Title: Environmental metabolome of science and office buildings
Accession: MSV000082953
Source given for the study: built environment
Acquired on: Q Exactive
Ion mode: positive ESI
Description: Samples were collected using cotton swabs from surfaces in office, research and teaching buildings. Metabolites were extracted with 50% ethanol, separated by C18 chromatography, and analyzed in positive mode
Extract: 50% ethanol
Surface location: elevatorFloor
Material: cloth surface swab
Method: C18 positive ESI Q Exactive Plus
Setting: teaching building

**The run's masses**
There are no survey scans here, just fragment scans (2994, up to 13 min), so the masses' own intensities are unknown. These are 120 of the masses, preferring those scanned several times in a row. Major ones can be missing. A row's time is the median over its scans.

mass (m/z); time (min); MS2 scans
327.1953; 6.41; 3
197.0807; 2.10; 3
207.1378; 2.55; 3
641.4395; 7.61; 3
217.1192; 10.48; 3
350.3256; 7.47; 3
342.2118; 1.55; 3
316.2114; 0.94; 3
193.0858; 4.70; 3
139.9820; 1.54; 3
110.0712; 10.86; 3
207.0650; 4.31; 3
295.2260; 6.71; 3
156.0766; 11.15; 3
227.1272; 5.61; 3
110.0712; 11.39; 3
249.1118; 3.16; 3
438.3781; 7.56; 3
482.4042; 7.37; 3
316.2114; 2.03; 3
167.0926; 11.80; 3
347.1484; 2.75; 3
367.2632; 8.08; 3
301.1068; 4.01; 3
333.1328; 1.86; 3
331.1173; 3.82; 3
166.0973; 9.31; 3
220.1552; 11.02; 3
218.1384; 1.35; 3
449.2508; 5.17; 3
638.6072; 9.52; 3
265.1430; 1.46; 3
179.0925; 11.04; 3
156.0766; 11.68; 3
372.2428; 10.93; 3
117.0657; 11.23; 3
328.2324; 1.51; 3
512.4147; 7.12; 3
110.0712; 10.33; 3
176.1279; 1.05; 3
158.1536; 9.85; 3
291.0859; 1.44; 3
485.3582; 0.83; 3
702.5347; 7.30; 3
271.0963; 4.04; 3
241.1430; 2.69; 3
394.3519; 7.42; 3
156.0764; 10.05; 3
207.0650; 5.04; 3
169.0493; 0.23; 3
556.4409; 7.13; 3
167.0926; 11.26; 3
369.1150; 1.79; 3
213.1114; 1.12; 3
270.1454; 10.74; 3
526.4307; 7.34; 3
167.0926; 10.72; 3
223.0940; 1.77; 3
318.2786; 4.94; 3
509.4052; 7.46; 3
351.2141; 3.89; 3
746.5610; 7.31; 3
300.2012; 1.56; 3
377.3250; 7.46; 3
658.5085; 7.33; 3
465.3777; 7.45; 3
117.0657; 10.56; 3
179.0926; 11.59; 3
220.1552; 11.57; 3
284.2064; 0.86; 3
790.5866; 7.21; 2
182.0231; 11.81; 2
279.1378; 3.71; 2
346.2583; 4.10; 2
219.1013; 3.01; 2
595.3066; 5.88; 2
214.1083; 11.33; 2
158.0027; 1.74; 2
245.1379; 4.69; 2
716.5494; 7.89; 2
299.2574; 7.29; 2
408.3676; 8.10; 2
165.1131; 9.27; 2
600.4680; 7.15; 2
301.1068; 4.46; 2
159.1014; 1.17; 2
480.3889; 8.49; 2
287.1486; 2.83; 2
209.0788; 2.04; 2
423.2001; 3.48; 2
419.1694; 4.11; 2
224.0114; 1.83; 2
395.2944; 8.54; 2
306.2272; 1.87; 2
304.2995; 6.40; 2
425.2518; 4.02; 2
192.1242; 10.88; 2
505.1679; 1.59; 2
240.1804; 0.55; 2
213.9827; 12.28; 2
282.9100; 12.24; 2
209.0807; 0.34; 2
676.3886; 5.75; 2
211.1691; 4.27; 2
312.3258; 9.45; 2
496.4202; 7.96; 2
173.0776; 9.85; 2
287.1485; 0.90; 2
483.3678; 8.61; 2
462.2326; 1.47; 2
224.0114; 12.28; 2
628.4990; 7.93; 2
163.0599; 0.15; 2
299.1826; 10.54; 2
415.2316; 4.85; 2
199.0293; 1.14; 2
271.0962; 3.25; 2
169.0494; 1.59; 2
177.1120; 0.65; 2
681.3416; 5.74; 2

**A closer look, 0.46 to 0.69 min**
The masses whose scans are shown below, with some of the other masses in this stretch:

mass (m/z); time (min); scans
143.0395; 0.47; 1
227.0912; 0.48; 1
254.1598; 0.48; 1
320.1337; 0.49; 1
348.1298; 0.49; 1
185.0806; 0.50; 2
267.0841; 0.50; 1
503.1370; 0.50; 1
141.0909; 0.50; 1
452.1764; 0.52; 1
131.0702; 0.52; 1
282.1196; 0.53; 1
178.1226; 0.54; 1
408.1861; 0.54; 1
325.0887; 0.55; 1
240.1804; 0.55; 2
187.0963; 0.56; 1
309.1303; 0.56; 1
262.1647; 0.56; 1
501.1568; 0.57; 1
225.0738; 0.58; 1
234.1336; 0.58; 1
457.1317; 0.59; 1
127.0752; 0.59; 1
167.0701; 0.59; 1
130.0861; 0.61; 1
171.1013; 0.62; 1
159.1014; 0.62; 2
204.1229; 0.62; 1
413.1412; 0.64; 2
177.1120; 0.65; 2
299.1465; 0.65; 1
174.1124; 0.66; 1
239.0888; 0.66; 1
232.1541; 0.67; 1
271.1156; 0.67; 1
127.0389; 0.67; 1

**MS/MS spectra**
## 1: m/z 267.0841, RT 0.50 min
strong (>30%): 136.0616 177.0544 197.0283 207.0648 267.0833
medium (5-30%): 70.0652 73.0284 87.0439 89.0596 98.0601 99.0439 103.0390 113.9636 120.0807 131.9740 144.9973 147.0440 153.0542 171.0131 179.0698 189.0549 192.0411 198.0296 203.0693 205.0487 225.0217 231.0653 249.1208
Mass differences fit CH2O2 + H2O to 203.0693. Low-mass fragments fit 153.0542 C8H9O3+, 136.0616 C5H6N5+, 120.0807 C8H10N+, 103.0390 C4H7O3+, 99.0439 C5H7O2+, 98.0601 C5H8NO+, 89.0596 C4H9O2+, 87.0439 C4H7O2+, 73.0284 C3H5O2+, 70.0652 C4H8N+. Often a marker: 136.0616 (protonated adenine), 89.0596 (polyethylene glycol unit); isomers are possible. No formula scored well. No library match.

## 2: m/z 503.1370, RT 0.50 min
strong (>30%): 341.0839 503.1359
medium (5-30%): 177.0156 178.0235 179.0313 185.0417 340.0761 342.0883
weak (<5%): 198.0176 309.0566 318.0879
Ion C19H28NaO14+, likely [M+Na]+ of C19H28O14; structure open. Likely class: Organooxygen compounds.
Ranked candidates for C19H28O14 [M+Na]+: COc1cc(O)cc(OC2OC(CO)C(O)C(O)C2O)c1OC1OC(CO)C(O)C(O)C1O (in silico) (0.11); COc1c(OC2OC(CO)C(O)C(O)C2O)ccc(OC2OC(CO)C(O)C(O)C2O)c1O (in silico) (0.04); COc1cc(OC2OC(CO)C(O)C(O)C2O)cc(O)c1OC1OC(CO)C(O)C(O)C1O (in silico) (0.04); not listed (0.81)
Peaks: 503.1359 precursor; 341.0839 C13H18NaO9+; 340.0761 C13H17NaO9+•; 185.0417 C6H10NaO5+; 179.0313 C7H8NaO4+; 177.0156 C7H6NaO4+

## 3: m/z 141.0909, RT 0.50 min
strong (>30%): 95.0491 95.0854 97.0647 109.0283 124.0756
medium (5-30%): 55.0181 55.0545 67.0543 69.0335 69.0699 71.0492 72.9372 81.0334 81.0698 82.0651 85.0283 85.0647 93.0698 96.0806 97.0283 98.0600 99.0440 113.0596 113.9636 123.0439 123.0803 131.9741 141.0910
The ion is C8H13O2+.
Peaks: 141.0910 precursor; 123.0803 C8H11O+ loss of H2O; 113.0596 C6H9O2+ loss of C2H4; 99.0440 C5H7O2+ loss of C3H6; 97.0647 C6H9O+ loss of C2H4O; 97.0283 C5H5O2+ loss of C3H8; 95.0854 C7H11+ loss of CH2O2; 95.0491 C6H7O+ loss of C2H6O; 93.0698 C7H9+ loss of CH4O2; 85.0647 C5H9O+ loss of C3H4O; 85.0283 C4H5O2+ loss of C4H8; 81.0698 C6H9+ loss of C2H4O2; 81.0334 C5H5O+ loss of C3H8O; 71.0492 C4H7O+ loss of C4H6O; 69.0699 C5H9+ loss of C3H4O2; 69.0335 C4H5O+ loss of C4H8O; 67.0543 C5H7+ loss of C3H6O2; 55.0545 C4H7+ loss of C4H6O2; 55.0181 C3H3O+ loss of C5H10O

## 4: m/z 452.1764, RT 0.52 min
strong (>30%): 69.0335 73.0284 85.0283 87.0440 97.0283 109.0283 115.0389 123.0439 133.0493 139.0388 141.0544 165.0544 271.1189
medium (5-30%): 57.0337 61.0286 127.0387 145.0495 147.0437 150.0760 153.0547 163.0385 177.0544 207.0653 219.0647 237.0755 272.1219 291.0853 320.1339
Tentatively COc1cc(OC2OC(COC3OCC(O)(CO)C3O)C(O)C(O)C2O)ccc1O or a related isomer (C18H26O12, [M+NH4]+).
Peaks: 320.1339 C13H22NO8+; 291.0853 C15H15O6+; 237.0755 C12H13O5+; 219.0647 C12H11O4+; 207.0653 C11H11O4+; 177.0544 C10H9O3+; 165.0544 C9H9O3+; 163.0385 C9H7O3+; 153.0547 C8H9O3+; 150.0760 C5H12NO4+; 147.0437 C9H7O2+; 145.0495 C6H9O4+; 141.0544 C7H9O3+; 139.0388 C7H7O3+; 133.0493 C5H9O4+; 127.0387 C6H7O3+; 123.0439 C7H7O2+; 115.0389 C5H7O3+; 109.0283 C6H5O2+; 97.0283 C5H5O2+; 87.0440 C4H7O2+; 85.0283 C4H5O2+; 73.0284 C3H5O2+; 69.0335 C4H5O+; 61.0286 C2H5O2+; 57.0337 C3H5O+

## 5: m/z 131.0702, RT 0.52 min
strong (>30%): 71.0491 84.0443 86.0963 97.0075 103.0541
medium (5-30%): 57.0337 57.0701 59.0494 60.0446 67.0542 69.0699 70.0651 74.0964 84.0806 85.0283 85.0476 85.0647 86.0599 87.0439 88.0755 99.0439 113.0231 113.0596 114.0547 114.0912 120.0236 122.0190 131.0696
Mass differences fit H2O to 113.0596, CH2O2 to 85.0647, C2H4O2 to 71.0491, C2H2O3 to 57.0701. Low-mass fragments fit 113.0596 C6H9O2+, 99.0439 C5H7O2+, 87.0439 C4H7O2+, 86.0599 C4H8NO+, 85.0647 C5H9O+, 85.0283 C4H5O2+, 84.0443 C4H6NO+, 71.0491 C4H7O+, 70.0651 C4H8N+, 69.0699 C5H9+, 67.0542 C5H7+, 60.0446 C2H6NO+, 59.0494 C3H7O+, 57.0701 C4H9+, 57.0337 C3H5O+. Often a marker: 84.0443 (glutamate or glutamine fragment), 70.0651 (proline immonium); isomers are possible. No formula scored well. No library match.

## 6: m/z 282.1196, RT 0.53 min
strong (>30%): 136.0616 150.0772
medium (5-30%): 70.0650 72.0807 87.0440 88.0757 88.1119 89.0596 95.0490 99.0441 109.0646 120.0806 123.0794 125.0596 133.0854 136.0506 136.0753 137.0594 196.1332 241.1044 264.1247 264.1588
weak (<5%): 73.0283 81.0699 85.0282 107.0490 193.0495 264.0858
The ion is C11H16N5O4+.
Peaks: 150.0772 C6H8N5+; 137.0594 C8H9O2+; 136.0753 C8H10NO+; 136.0616 C5H6N5+; 136.0506 C6H6N3O+; 133.0854 C6H13O3+; 125.0596 C7H9O2+; 123.0794 C8H11O+; 120.0806 C8H10N+; 109.0646 C7H9O+; 107.0490 C7H7O+; 99.0441 C5H7O2+; 95.0490 C6H7O+; 89.0596 C4H9O2+; 88.0757 C4H10NO+; 87.0440 C4H7O2+; 85.0282 C4H5O2+; 81.0699 C6H9+; 73.0283 C3H5O2+; 72.0807 C4H10N+; 70.0650 C4H8N+

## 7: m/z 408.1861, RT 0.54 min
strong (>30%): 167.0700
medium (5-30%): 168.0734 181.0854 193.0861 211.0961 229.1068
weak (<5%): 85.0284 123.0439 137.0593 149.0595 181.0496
Tentatively COc1cc(CC(O)CO)cc(OC)c1OC1OC(CO)C(O)C(O)C1O or a related isomer (C17H26O10, [M+NH4]+).
Peaks: 229.1068 C11H17O5+; 211.0961 C11H15O4+; 193.0861 C11H13O3+; 181.0854 C10H13O3+; 167.0700 C9H11O3+

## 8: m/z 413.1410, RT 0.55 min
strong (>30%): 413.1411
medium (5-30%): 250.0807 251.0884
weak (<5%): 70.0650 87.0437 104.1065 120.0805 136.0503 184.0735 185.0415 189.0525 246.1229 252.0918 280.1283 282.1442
Ion C17H26NaO10+, likely [M+Na]+ of C17H26O10; structure open.
Peaks: 413.1411 precursor; 251.0884 C11H16NaO5+; 250.0807 C11H15NaO5+•; 189.0525 C9H10NaO3+; 185.0415 C6H10NaO5+

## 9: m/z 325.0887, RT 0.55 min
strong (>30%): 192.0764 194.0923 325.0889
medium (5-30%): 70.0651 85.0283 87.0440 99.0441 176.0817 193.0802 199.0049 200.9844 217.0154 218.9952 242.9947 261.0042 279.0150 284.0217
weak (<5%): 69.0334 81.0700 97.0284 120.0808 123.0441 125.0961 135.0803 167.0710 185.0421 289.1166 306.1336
Ion C13H18NaO8+, likely [M+Na]+ of C13H18O8; structure open. A better scan would help confirm this.
Ranked candidates for C13H18O8 [M+Na]+: salirepin, OCc1cc(O)ccc1OC1OC(CO)C(O)C(O)C1O (0.08); Methoxybenzenediol + O-Hex, COc1cc(O)ccc1OC1OC(CO)C(O)C(O)C1O (0.07); Tachioside, COc1cc(OC2OC(CO)C(O)C(O)C2O)ccc1O (0.04); COc1cc(O)cc(OC2OC(CO)C(O)C(O)C2O)c1 (0.03); not listed (0.78)
Peaks: 325.0889 precursor; 167.0710 C9H11O3+; 99.0441 C5H7O2+; 87.0440 C4H7O2+; 85.0283 C4H5O2+

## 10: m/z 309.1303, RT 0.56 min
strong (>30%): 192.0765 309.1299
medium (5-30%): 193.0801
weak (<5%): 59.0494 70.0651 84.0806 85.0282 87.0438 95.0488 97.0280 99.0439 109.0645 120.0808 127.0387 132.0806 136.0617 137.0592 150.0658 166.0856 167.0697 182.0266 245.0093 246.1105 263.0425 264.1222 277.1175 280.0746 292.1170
Best ion formula, uncertain: C14H22NaO6+. The call may need more than this one scan.

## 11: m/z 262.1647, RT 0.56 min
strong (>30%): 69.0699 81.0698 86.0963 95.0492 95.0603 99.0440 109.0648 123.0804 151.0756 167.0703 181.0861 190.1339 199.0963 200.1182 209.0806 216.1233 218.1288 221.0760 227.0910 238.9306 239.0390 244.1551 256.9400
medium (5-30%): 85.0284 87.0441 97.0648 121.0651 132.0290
Best ion formula, uncertain: C12H24NO5+. A better scan would help confirm this.
Peaks: 216.1233 C10H18NO4+ loss of C2H6O; 199.0963 C10H15O4+; 181.0861 C10H13O3+; 167.0703 C9H11O3+; 151.0756 C9H11O2+; 132.0290 C4H6NO4+; 123.0804 C8H11O+; 121.0651 C8H9O+; 109.0648 C7H9O+; 99.0440 C5H7O2+; 97.0648 C6H9O+; 95.0492 C6H7O+; 87.0441 C4H7O2+; 86.0963 C5H12N+; 85.0284 C4H5O2+; 81.0698 C6H9+; 69.0699 C5H9+

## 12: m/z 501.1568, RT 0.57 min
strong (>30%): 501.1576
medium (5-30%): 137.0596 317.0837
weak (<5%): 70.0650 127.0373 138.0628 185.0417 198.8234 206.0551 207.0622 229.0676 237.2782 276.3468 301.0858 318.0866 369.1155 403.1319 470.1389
Tentatively COc1cc(OC)c(OC2OC(COC3OCC(O)(CO)C3O)C(O)C(O)C2O)c(OC)c1 or a related isomer (C20H30O13, [M+Na]+). Likely class: Organooxygen compounds.
Peaks: 501.1576 precursor; 369.1155 C15H22NaO9+; 317.0837 C11H18NaO9+; 229.0676 C8H14NaO6+; 207.0622 C9H12NaO4+; 206.0551 C9H11NaO4+•; 137.0596 C8H9O2+

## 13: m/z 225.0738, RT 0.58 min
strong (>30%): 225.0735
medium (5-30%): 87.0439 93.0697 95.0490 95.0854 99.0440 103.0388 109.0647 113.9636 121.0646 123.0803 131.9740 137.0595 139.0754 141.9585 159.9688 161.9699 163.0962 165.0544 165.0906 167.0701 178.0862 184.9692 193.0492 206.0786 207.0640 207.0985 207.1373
Best ion formula, uncertain: C9H14NaO5+. This ion alone may not settle the call.

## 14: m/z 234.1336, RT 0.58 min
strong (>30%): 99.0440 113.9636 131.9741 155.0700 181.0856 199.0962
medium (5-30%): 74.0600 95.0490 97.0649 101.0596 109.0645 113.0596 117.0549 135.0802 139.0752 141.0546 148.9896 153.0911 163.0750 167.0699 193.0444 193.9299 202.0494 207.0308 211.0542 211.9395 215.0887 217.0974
The ion is C10H20NO5+.
Peaks: 199.0962 C10H15O4+ loss of H2O + NH3; 181.0856 C10H13O3+ loss of 2 H2O + NH3; 167.0699 C9H11O3+; 163.0750 C10H11O2+; 155.0700 C8H11O3+; 153.0911 C9H13O2+; 141.0546 C7H9O3+; 139.0752 C8H11O2+; 135.0802 C9H11O+; 117.0549 C5H9O3+; 113.0596 C6H9O2+; 109.0645 C7H9O+; 101.0596 C5H9O2+; 99.0440 C5H7O2+; 97.0649 C6H9O+; 95.0490 C6H7O+

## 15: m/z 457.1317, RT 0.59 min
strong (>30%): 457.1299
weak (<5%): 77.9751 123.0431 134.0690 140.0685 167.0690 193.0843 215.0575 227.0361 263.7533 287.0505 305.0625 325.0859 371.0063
Elutes with scan 4, and the two masses fit one molecule, C18H26O12, as [M+NH4]+ there and [M+Na]+ here. The ion is then C18H26NaO12+.

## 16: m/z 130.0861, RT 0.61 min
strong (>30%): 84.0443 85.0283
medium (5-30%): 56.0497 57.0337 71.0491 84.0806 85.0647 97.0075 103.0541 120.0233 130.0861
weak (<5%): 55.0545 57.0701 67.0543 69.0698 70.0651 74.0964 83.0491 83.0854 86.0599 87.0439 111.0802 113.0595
The ion is C6H12NO2+.
Peaks: 130.0861 precursor; 85.0647 C5H9O+ loss of CH3NO; 85.0283 C4H5O2+ loss of C2H7N; 84.0806 C5H10N+ loss of CH2O2; 84.0443 C4H6NO+ loss of C2H6O; 71.0491 C4H7O+ loss of C2H5NO; 57.0337 C3H5O+ loss of C3H7NO; 56.0497 C3H6N+ loss of C3H6O2

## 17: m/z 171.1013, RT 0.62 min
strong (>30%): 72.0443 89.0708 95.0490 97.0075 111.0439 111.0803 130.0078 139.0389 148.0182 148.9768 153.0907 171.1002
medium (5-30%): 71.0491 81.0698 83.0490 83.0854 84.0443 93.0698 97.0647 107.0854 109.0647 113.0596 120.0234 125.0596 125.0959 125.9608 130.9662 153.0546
Ion C9H15O3+, likely [M+H]+ of C9H14O3; structure open.

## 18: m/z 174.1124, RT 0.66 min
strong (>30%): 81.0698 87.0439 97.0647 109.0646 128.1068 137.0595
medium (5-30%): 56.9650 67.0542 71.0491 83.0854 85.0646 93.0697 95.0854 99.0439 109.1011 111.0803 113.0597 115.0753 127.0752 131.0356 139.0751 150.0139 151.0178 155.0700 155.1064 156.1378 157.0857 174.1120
The ion is C8H16NO3+.
Peaks: 174.1120 precursor; 157.0857 C8H13O3+ loss of NH3; 139.0751 C8H11O2+ loss of H2O + NH3; 127.0752 C7H11O2+ loss of CH5NO; 115.0753 C6H11O2+ loss of C2H5NO; 113.0597 C6H9O2+ loss of C2H7NO; 111.0803 C7H11O+ loss of CH5NO2; 109.0646 C7H9O+; 99.0439 C5H7O2+ loss of C3H9NO; 97.0647 C6H9O+ loss of C2H7NO2; 95.0854 C7H11+ loss of CH5NO3; 93.0697 C7H9+; 87.0439 C4H7O2+ loss of C4H9NO; 85.0646 C5H9O+ loss of C3H7NO2; 83.0854 C6H11+ loss of C2H5NO3; 81.0698 C6H9+ loss of C2H7NO3; 71.0491 C4H7O+; 67.0542 C5H7+

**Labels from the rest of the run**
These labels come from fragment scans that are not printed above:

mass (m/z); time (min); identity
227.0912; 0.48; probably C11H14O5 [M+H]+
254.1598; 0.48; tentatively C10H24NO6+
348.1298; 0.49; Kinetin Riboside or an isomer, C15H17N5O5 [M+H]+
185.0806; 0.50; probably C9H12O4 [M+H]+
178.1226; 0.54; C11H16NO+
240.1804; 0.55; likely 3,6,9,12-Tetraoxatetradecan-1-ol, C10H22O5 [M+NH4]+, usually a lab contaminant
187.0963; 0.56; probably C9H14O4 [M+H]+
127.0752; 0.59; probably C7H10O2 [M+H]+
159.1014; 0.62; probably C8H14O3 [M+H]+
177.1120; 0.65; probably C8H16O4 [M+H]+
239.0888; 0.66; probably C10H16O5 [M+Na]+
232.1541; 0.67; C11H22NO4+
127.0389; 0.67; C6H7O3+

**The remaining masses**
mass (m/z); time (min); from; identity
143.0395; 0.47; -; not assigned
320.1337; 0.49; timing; probably [M+NH4]+ of the molecule that gives 325.0887 (C13H18O8)
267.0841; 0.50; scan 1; not assigned
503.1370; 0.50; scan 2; probably C19H28O14 [M+Na]+
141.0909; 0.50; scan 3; C8H13O2+
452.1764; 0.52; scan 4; tentatively COc1cc(OC2OC(COC3OCC(O)(CO)C3O)C(O)C(O)C2O)ccc1O or an isomer, C18H26O12 [M+NH4]+
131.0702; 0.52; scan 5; not assigned
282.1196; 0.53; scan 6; C11H16N5O4+
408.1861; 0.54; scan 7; tentatively COc1cc(CC(O)CO)cc(OC)c1OC1OC(CO)C(O)C(O)C1O or an isomer, C17H26O10 [M+NH4]+
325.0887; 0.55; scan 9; probably C13H18O8 [M+Na]+
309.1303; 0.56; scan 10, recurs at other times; tentatively C14H22NaO6+ (perhaps background, or a peak's tail)
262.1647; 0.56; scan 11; tentatively C12H24NO5+
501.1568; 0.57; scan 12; tentatively COc1cc(OC)c(OC2OC(COC3OCC(O)(CO)C3O)C(O)C(O)C2O)c(OC)c1 or an isomer, C20H30O13 [M+Na]+
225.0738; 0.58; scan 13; tentatively C9H14NaO5+
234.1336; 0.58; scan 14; C10H20NO5+
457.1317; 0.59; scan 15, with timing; probably [M+Na]+ of the molecule that gives 452.1764 (C18H26O12)
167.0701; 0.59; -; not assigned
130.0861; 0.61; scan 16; C6H12NO2+
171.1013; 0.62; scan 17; probably C9H14O3 [M+H]+
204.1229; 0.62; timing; probably [M+NH4]+ of the molecule that gives 187.0963 (C9H14O4)
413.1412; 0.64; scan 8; probably C17H26O10 [M+Na]+
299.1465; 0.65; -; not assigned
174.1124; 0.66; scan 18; C8H16NO3+
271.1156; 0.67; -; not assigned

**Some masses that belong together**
- At 0.52 min, 2 masses probably come from one molecule, tentatively COc1cc(OC2OC(COC3OCC(O)(CO)C3O)C(O)C(O)C2O)ccc1O or an isomer (C18H26O12): 452.1764 [M+NH4]+ and 457.1317 [M+Na]+.
- At 0.55 min, 2 masses probably come from one molecule, C13H18O8: 325.0887 [M+Na]+ and 320.1337 [M+NH4]+.
- At 0.56 min, 2 masses probably come from one molecule, C9H14O4: 187.0963 [M+H]+ and 204.1229 [M+NH4]+.